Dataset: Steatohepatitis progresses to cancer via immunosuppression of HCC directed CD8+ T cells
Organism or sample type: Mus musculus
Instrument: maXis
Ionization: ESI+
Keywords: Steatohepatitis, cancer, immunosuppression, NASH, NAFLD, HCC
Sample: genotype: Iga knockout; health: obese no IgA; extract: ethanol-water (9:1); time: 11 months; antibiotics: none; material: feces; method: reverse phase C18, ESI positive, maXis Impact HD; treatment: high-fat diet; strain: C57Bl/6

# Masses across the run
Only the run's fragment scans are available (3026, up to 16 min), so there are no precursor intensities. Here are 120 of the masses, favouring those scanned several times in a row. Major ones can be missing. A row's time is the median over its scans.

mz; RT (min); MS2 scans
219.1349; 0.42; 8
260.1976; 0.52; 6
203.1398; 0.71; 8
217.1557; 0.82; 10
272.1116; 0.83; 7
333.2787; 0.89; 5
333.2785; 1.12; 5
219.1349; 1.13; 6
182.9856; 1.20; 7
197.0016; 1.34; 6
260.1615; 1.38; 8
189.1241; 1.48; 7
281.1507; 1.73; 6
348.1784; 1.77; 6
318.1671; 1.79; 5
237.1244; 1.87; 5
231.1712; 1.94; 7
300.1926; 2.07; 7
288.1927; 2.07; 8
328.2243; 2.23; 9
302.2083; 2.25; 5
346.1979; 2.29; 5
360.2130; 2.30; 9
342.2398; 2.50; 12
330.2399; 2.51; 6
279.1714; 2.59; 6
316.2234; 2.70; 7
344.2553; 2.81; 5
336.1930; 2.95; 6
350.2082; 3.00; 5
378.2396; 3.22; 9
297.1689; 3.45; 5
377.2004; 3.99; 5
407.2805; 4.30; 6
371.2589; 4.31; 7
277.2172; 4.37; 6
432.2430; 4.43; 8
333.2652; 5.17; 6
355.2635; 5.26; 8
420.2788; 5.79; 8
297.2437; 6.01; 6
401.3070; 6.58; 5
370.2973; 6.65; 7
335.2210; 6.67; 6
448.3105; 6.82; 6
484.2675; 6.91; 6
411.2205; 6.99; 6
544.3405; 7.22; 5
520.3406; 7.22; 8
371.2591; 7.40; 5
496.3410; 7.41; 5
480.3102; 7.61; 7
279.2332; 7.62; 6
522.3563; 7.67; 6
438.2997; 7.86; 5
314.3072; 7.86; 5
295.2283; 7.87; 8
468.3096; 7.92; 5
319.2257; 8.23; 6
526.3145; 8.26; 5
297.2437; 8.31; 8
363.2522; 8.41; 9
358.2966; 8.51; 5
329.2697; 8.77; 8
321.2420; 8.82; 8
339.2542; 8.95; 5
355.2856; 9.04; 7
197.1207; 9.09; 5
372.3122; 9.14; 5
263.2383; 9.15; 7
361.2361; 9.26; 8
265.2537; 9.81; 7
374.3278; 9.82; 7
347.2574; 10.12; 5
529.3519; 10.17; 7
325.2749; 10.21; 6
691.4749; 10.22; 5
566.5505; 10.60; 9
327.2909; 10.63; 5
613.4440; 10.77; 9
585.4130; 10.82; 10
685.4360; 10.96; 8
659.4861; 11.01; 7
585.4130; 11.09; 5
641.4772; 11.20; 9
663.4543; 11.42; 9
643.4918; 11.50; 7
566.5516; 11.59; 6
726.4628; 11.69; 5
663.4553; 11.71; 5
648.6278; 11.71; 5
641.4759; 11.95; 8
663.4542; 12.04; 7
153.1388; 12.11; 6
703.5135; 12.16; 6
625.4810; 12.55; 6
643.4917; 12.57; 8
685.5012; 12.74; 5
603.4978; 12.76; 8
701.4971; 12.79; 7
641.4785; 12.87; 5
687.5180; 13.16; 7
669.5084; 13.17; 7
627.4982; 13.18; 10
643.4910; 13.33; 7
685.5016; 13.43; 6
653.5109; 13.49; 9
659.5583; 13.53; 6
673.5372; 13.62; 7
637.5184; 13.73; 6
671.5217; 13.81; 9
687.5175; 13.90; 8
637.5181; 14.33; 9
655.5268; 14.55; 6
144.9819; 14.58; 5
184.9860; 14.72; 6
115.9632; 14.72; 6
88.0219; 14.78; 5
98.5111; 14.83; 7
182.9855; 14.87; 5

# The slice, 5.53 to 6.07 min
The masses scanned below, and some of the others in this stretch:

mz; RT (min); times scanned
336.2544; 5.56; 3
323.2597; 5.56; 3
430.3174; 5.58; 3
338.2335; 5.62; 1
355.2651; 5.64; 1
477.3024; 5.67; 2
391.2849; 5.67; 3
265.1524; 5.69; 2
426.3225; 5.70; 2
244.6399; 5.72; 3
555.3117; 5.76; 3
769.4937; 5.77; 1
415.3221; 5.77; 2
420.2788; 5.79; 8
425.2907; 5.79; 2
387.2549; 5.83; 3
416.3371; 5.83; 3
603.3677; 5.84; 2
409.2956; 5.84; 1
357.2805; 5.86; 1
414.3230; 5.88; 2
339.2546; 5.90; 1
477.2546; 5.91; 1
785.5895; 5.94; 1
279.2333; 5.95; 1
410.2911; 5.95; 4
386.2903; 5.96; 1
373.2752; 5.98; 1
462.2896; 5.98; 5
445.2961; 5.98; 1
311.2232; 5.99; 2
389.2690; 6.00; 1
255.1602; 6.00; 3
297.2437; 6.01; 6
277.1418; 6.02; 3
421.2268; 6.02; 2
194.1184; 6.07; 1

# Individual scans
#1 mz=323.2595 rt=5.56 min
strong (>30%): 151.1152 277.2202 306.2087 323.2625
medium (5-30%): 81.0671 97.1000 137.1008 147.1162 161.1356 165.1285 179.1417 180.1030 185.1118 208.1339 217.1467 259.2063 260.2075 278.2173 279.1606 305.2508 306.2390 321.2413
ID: Ion formula probably C20H35O3+. Much of the strong signal is not assigned to this ion.

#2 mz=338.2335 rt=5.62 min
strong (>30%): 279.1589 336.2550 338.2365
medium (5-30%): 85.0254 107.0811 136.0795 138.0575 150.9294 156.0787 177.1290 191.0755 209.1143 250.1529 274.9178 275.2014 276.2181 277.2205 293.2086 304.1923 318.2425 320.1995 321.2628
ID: Losses from the precursor: C3H9N to 279.1589. By mass alone: 107.0811 C3H11N2O2+. No formula scored well. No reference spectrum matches.

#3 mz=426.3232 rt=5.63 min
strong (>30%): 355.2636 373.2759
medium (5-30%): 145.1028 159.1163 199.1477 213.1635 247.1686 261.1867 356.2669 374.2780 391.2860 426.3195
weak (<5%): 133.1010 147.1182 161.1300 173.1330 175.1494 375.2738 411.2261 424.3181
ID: cholic acid, CC(CCC(=O)O)C1CCC2C3C(O)CC4CC(O)CCC4(C)C3CC(O)C12C or a close isomer (C24H40O5, [M+NH4]+). Likely class: Steroids and steroid derivatives.
Ranked candidates for C24H40O5 [M+NH4]+: cholic acid, CC(CCC(=O)O)C1CCC2C3C(O)CC4CC(O)CCC4(C)C3CC(O)C12C: 0.44 | Muricholic acid, CC(CCC(=O)O)C1CCC2C3C(O)C(O)C4CC(O)CCC4(C)C3CCC12C: 0.10 | CC(CCC(=O)O)C1C(O)CC2C3C(O)CC4CCCCC4(C)C3CC(O)C21C: 0.07 | CC(CCC(=O)O)C1CC(O)C2C3CCC4CC(O)CCC4(C)C3C(O)CC12C: 0.05 | 1,3,12-Trihydroxycholan-24-oic acid, CC(CCC(=O)O)C1CCC2C3CCC4CC(O)CC(O)C4(C)C3CC(O)C12C: 0.04 | not listed: 0.30
Peak formulas, by exact mass: 133.1010 C10H13+ | 159.1163 C12H15+ | 173.1330 C13H17+ | 199.1477 C15H19+ | 213.1635 C16H21+ | 355.2636 C24H35O2+ | 373.2759 C24H37O3+ | 391.2860 C24H39O4+ | 426.3195 C24H44NO5+ precursor

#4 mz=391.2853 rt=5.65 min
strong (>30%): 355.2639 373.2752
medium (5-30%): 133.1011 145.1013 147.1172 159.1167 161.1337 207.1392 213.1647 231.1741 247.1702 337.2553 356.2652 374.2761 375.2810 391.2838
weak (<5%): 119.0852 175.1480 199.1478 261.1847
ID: Composition C24H39O4+; not identified further. Likely class: Steroids and steroid derivatives.
Peak formulas, by exact mass: 119.0852 C9H11+ | 133.1011 C10H13+ | 145.1013 C11H13+ | 147.1172 C11H15+ | 159.1167 C12H15+ | 175.1480 C13H19+ | 199.1478 C15H19+ | 207.1392 C13H19O2+ | 213.1647 C16H21+ | 231.1741 C16H23O+ | 247.1702 C16H23O2+ | 261.1847 C17H25O2+ | 355.2639 C24H35O2+ | 373.2752 C24H37O3+ | 391.2838 C24H39O4+ precursor

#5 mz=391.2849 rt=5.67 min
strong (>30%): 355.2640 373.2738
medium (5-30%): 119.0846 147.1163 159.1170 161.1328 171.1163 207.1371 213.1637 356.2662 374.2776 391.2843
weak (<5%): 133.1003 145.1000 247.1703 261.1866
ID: Composition C24H39O4+; not identified further. Likely class: Steroids and steroid derivatives.
Peak formulas, by exact mass: 119.0846 C9H11+ | 133.1003 C10H13+ | 147.1163 C11H15+ | 159.1170 C12H15+ | 161.1328 C12H17+ | 171.1163 C13H15+ | 207.1371 C13H19O2+ | 213.1637 C16H21+ | 247.1703 C16H23O2+ | 261.1866 C17H25O2+ | 355.2640 C24H35O2+ | 373.2738 C24H37O3+ | 391.2843 C24H39O4+ precursor

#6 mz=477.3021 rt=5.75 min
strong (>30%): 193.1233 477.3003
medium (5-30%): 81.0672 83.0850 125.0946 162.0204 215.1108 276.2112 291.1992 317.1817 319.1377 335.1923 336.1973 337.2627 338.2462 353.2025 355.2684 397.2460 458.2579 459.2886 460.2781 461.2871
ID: Losses from the precursor: H2O to 459.2886. By mass alone: 83.0850 C6H11+. No formula scored well. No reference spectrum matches.

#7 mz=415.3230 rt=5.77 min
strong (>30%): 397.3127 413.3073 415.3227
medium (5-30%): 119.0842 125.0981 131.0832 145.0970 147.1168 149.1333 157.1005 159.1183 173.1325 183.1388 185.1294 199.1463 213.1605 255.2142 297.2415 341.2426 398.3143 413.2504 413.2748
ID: Composition C27H43O3+; not identified further. Likely class: Steroids and steroid derivatives.
Ranked candidates for C27H46O5 [M+H-2H2O]+: trihydroxycholestanoic acid, CC(CCCC(C)C1CCC2C3C(O)CC4CC(O)CCC4(C)C3CC(O)C12C)C(=O)O: 0.10 | not listed: 0.90
Peak formulas, by exact mass: 147.1168 C11H15+ | 149.1333 C11H17+ | 157.1005 C12H13+ | 173.1325 C13H17+ | 183.1388 C11H19O2+ | 297.2415 C18H33O3+ | 397.3127 C27H41O2+ | 415.3227 C27H43O3+ precursor

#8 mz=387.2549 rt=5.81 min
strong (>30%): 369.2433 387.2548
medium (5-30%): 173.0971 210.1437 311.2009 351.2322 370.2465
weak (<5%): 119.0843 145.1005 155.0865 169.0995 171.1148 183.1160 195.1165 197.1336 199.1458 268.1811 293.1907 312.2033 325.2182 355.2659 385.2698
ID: Composition C24H35O4+; not identified further.
Peak formulas, by exact mass: 145.1005 C11H13+ | 155.0865 C12H11+ | 173.0971 C12H13O+ | 183.1160 C14H15+ | 195.1165 C15H15+ | 197.1336 C15H17+ | 293.1907 C21H25O+ | 311.2009 C21H27O2+ | 325.2182 C22H29O2+ | 351.2322 C24H31O2+ | 369.2433 C24H33O3+ | 387.2548 C24H35O4+ precursor

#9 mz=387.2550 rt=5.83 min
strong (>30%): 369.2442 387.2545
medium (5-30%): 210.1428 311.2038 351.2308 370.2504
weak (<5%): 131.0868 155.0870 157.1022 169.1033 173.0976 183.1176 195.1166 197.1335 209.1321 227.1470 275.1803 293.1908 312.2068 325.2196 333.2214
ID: Composition C24H35O4+; not identified further. Likely class: Steroids and steroid derivatives.
Ranked candidates: 12alpha-hydroxy-3-oxochola-4,6-dien-24-oate, CC(CCC(=O)O)C1CCC2C3C=CC4=CC(=O)CCC4(C)C3CC(O)C12C as [M+H]+: 0.30 | 7alpha,12alpha-dihydroxy-3-oxochol-4-en-24-oate, CC(CCC(=O)O)C1CCC2C3C(O)CC4=CC(=O)CCC4(C)C3CC(O)C12C as [M+H-H2O]+: 0.05 | not listed: 0.65
Peak formulas, by exact mass: 157.1022 C12H13+ | 183.1176 C14H15+ | 195.1166 C15H15+ | 197.1335 C15H17+ | 209.1321 C16H17+ | 275.1803 C21H23+ | 293.1908 C21H25O+ | 333.2214 C24H29O+ | 351.2308 C24H31O2+ | 369.2442 C24H33O3+ | 387.2545 C24H35O4+ precursor

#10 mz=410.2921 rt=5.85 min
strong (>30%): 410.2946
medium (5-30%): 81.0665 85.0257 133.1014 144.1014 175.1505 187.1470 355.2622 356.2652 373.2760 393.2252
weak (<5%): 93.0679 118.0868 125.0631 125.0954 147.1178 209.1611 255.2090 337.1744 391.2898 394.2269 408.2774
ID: By mass alone: 147.1178 C11H15+, 133.1014 C10H13+, 118.0868 C5H12NO2+. No formula scored well. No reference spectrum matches.

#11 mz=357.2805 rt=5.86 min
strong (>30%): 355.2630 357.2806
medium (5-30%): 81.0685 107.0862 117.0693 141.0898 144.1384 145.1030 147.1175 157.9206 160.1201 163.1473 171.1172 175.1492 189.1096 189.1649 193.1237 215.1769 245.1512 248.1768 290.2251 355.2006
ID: Ion formula probably C24H37O2+.

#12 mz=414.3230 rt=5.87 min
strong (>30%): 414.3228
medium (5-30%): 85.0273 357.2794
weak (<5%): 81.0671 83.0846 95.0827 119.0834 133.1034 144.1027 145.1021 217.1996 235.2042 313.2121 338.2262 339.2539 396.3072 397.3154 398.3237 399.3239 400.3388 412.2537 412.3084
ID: acylcarnitine; CAR 16:1;O; C23H43NO5; [M+H]+. The places of the oxygens and of any double bond are not determined.
Peak formulas, by exact mass: 83.0846 C6H11+ | 144.1027 C7H14NO2+ | 145.1021 C11H13+ | 235.2042 C16H27O+ | 339.2539 C20H35O4+ | 414.3228 C23H44NO5+ precursor

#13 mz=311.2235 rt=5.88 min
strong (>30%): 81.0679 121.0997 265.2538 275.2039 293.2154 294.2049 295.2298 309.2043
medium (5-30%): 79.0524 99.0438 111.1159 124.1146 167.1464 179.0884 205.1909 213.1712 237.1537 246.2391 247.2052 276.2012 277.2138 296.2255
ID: Ion formula probably C18H31O4+. Much of the strong signal is not assigned to this ion.

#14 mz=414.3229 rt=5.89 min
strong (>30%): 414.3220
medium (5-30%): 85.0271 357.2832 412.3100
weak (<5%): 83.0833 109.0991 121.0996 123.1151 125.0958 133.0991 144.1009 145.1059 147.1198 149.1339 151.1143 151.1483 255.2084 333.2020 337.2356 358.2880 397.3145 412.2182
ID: Level 3: CAR 16:1;O | C23H43NO5 | [M+H]+.
Peak formulas, by exact mass: 125.0958 C8H13O+ | 144.1009 C7H14NO2+ | 151.1483 C11H19+ | 337.2356 C20H33O4+ | 414.3220 C23H44NO5+ precursor

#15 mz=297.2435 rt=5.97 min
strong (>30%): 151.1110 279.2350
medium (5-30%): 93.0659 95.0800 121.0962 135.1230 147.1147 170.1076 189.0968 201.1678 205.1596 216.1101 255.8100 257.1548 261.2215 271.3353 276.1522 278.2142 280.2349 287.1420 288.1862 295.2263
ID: Ion formula probably C18H33O3+. Much of the strong signal is not assigned to this ion.

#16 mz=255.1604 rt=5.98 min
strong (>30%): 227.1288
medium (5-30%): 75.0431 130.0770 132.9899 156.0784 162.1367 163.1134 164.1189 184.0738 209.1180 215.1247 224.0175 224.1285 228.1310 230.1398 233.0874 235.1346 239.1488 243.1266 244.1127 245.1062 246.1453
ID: Ion formula probably C14H23O4+. This ion alone may not settle the call.
Peak formulas, by exact mass: 75.0431 C3H7O2+ | 164.1189 C11H16O+• | 209.1180 C12H17O3+ | 227.1288 C12H19O4+

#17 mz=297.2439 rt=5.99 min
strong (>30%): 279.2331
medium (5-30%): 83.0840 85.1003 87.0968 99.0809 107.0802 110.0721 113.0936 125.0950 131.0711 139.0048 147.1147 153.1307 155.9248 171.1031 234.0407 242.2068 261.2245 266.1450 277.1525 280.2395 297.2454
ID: Composition C18H33O3+; not identified further.
Peak formulas, by exact mass: 85.1003 C6H13+ | 99.0809 C6H11O+ | 131.0711 C6H11O3+ | 279.2331 C18H31O2+ | 297.2454 C18H33O3+ precursor

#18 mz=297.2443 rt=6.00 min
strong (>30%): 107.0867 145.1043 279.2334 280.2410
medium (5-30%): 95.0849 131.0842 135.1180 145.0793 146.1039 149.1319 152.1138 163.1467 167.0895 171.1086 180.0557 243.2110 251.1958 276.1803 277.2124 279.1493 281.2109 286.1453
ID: Ion formula probably C18H33O3+. Much of the strong signal is not assigned to this ion.

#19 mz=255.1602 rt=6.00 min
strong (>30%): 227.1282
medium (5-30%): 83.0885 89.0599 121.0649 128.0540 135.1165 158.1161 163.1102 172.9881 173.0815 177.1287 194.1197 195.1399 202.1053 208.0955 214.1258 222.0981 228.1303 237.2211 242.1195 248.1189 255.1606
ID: Ion formula probably C14H23O4+.
Ranked candidates for C14H22O4 [M+H]+: COC(=O)C1CCC2CC(C(=O)OC)CCC2C1: 0.10 | CCOC(=O)CC1(C)CCC2C1C(=O)OC2(C)C: 0.06 | not listed: 0.84
Peak formulas, by exact mass: 121.0649 C8H9O+ | 135.1165 C10H15+ | 173.0815 C8H13O4+ | 227.1282 C12H19O4+ | 255.1606 C14H23O4+ precursor

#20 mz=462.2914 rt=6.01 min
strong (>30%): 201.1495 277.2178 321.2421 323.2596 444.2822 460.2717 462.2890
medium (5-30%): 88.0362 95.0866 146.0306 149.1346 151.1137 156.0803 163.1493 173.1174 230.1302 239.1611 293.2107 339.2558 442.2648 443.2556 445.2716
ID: Losses from the precursor: H2O to 444.2822. By mass alone: 163.1493 C12H19+, 156.0803 C11H10N+, 95.0866 C7H11+. No formula scored well. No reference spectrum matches.

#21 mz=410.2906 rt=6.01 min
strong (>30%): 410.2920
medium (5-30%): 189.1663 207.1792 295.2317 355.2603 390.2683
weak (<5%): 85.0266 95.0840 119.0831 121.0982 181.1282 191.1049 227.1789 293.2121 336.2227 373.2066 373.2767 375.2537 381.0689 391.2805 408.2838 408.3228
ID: Ion formula probably C23H40NO5+.

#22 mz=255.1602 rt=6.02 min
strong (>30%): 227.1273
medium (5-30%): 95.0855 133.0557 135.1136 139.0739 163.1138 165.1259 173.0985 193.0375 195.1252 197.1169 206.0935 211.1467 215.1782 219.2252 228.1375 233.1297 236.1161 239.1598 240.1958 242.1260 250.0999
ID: Ion formula probably C14H23O4+. Much of the strong signal is not assigned to this ion.

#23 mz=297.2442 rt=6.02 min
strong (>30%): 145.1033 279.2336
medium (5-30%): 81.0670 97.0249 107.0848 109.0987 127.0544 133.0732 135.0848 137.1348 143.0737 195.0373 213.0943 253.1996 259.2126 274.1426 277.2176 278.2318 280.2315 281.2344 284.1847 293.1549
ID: A weak lead: FA 18:2;O, C18H32O3, [M+H]+. Much of the strong signal is not assigned to this ion.

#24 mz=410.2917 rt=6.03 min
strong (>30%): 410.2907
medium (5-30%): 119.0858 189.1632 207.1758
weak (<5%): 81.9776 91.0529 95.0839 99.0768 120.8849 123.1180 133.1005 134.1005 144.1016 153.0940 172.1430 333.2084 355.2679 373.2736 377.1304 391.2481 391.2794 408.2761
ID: Ion formula probably C23H40NO5+.

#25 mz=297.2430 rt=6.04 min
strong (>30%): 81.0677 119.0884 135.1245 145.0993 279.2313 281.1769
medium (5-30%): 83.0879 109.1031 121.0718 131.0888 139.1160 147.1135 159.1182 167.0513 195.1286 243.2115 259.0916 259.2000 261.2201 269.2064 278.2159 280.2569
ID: Composition C18H33O3+; not identified further. Much of the strong signal is not assigned to this ion.

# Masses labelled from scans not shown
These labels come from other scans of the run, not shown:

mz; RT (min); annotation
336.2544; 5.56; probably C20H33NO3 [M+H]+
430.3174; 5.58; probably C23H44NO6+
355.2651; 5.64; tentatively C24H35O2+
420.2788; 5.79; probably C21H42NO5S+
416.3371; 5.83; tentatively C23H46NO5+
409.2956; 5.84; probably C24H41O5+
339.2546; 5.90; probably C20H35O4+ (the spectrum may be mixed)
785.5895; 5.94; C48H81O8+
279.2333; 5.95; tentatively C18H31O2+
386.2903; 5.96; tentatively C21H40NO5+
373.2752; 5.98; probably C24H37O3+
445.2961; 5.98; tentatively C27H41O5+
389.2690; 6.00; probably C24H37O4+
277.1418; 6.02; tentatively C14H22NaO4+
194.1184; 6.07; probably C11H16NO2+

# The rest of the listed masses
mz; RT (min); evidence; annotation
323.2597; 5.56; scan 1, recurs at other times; tentatively C20H35O3+ (the spectrum may be mixed) (perhaps background, or a peak's tail)
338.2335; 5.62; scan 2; no label
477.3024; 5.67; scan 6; no label
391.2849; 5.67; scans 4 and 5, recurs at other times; C24H39O4+ (perhaps background, or a peak's tail)
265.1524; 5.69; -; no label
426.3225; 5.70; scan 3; cholic acid or an isomer, C24H40O5 [M+NH4]+
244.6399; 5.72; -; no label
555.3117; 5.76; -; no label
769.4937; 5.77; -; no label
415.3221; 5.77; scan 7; C27H43O3+
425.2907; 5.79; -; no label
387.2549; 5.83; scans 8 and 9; C24H35O4+
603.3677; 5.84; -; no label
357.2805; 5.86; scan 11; tentatively C24H37O2+
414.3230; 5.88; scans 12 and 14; CAR 16:1;O, C23H43NO5 [M+H]+
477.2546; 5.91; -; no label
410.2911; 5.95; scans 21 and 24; tentatively C23H40NO5+
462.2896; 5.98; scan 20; no label
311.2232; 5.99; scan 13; tentatively C18H31O4+ (the spectrum may be mixed)
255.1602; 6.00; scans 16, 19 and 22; tentatively C14H23O4+
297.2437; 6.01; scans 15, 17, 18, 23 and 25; tentatively FA 18:2;O, C18H32O3 [M+H]+ (the spectrum may be mixed)
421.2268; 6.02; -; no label